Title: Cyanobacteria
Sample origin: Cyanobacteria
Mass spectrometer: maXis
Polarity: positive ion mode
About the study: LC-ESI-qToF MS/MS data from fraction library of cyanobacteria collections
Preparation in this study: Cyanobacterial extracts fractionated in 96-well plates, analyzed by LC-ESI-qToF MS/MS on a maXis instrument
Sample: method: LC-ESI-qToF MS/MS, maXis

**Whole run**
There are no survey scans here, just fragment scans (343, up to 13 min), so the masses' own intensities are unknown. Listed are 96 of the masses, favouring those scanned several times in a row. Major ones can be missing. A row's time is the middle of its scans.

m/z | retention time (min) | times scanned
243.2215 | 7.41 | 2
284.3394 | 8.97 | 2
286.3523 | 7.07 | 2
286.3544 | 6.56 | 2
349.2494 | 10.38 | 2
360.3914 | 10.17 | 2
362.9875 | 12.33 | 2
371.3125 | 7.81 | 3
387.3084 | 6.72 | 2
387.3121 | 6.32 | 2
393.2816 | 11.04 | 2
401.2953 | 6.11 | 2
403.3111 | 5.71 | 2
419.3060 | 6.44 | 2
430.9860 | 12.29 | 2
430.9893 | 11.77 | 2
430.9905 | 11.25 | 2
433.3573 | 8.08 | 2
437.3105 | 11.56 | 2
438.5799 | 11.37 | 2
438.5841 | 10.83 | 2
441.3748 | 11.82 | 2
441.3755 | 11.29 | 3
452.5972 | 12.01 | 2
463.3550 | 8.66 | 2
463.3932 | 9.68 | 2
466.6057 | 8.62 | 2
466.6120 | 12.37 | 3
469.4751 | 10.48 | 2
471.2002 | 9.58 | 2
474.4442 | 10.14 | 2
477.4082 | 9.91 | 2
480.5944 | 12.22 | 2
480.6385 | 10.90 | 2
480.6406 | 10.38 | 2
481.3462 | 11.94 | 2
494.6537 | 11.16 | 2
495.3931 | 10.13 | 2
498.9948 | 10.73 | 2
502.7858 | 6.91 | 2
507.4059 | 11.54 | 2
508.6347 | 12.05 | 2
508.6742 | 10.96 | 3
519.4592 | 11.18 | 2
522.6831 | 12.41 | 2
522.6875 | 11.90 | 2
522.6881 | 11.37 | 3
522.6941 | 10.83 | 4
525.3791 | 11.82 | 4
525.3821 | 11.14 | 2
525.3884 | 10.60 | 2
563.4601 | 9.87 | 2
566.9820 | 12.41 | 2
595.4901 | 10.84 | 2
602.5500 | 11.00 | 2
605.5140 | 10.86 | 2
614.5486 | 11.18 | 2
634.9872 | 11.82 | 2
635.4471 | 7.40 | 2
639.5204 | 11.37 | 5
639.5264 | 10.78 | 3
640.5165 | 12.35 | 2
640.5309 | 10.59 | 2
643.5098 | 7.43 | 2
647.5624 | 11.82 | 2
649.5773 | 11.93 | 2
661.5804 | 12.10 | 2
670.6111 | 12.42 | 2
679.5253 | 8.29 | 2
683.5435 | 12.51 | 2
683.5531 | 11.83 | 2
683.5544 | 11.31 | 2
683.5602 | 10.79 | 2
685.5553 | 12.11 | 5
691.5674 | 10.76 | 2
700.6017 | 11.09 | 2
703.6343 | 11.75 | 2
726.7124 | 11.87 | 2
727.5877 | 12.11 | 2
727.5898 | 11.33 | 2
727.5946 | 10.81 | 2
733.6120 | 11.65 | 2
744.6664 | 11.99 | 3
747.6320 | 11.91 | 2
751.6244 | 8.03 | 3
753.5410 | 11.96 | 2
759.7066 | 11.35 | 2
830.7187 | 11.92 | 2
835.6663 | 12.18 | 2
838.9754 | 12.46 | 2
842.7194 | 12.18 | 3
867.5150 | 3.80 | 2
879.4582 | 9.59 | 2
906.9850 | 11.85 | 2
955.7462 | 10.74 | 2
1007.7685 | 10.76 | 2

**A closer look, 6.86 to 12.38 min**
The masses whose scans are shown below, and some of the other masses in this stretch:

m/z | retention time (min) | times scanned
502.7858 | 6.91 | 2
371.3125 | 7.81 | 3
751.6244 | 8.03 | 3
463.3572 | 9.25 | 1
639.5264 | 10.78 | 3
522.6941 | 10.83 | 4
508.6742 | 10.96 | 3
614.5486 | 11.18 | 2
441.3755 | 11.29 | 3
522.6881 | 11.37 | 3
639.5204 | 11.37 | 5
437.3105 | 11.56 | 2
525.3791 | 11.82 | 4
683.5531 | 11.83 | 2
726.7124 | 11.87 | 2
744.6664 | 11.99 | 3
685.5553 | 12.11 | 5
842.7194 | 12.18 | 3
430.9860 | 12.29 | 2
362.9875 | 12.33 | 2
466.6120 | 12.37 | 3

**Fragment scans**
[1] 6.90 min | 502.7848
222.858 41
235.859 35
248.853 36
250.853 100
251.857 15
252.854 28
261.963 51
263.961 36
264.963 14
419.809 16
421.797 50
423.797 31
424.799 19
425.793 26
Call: Reads as inorganic or metal-containing ion.

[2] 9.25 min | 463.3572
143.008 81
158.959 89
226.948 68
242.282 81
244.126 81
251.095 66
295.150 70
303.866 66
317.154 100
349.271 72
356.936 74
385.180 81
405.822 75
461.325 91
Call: Best ion formula, uncertain: C30H48NaO2+. This ion alone may not settle the call. Much of the strong signal is not assigned to this ion.

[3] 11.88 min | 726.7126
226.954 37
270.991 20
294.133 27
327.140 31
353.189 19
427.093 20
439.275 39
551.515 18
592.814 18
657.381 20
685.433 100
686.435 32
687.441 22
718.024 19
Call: Best ion formula, uncertain: C49H92NO2+. Much of the strong signal is not assigned to this ion.

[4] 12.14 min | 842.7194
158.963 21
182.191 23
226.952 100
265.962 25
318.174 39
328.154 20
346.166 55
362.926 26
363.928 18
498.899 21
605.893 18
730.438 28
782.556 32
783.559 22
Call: Best ion formula, uncertain: C54H92N5O2+. This ion alone may not settle the call. Much of the strong signal is not assigned to this ion.

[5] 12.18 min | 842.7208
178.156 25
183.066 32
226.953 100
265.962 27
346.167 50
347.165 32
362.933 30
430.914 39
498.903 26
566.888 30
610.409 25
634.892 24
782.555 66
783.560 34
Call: Best ion formula, uncertain: C54H92N5O2+. This ion alone may not settle the call. Much of the strong signal is not assigned to this ion.

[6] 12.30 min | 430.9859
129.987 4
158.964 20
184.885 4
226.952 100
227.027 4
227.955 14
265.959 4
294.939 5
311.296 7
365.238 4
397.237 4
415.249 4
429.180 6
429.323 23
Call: Reads as inorganic or metal-containing ion. This scan alone may not settle the call.

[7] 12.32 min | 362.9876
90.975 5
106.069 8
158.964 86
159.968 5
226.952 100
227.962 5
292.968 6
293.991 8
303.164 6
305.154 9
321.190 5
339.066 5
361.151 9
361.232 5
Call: Reads as inorganic or metal-containing ion.

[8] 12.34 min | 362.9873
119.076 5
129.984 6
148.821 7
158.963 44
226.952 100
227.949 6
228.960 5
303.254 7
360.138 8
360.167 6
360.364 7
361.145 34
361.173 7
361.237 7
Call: Reads as inorganic or metal-containing ion.

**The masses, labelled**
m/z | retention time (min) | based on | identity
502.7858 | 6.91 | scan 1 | probably an inorganic or metal-containing ion
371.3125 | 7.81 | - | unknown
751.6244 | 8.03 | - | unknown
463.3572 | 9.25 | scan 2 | tentatively C30H48NaO2+ (the spectrum may be mixed)
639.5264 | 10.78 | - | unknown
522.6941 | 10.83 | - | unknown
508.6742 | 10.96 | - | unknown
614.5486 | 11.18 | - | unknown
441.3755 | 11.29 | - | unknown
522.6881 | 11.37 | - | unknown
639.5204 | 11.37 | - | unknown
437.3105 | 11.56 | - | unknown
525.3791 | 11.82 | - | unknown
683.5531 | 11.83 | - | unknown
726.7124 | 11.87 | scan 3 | tentatively C49H92NO2+ (the spectrum may be mixed)
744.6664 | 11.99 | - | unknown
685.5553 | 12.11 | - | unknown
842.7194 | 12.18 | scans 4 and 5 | tentatively C54H92N5O2+ (the spectrum may be mixed)
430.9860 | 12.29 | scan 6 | probably an inorganic or metal-containing ion
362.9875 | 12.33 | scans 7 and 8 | probably an inorganic or metal-containing ion
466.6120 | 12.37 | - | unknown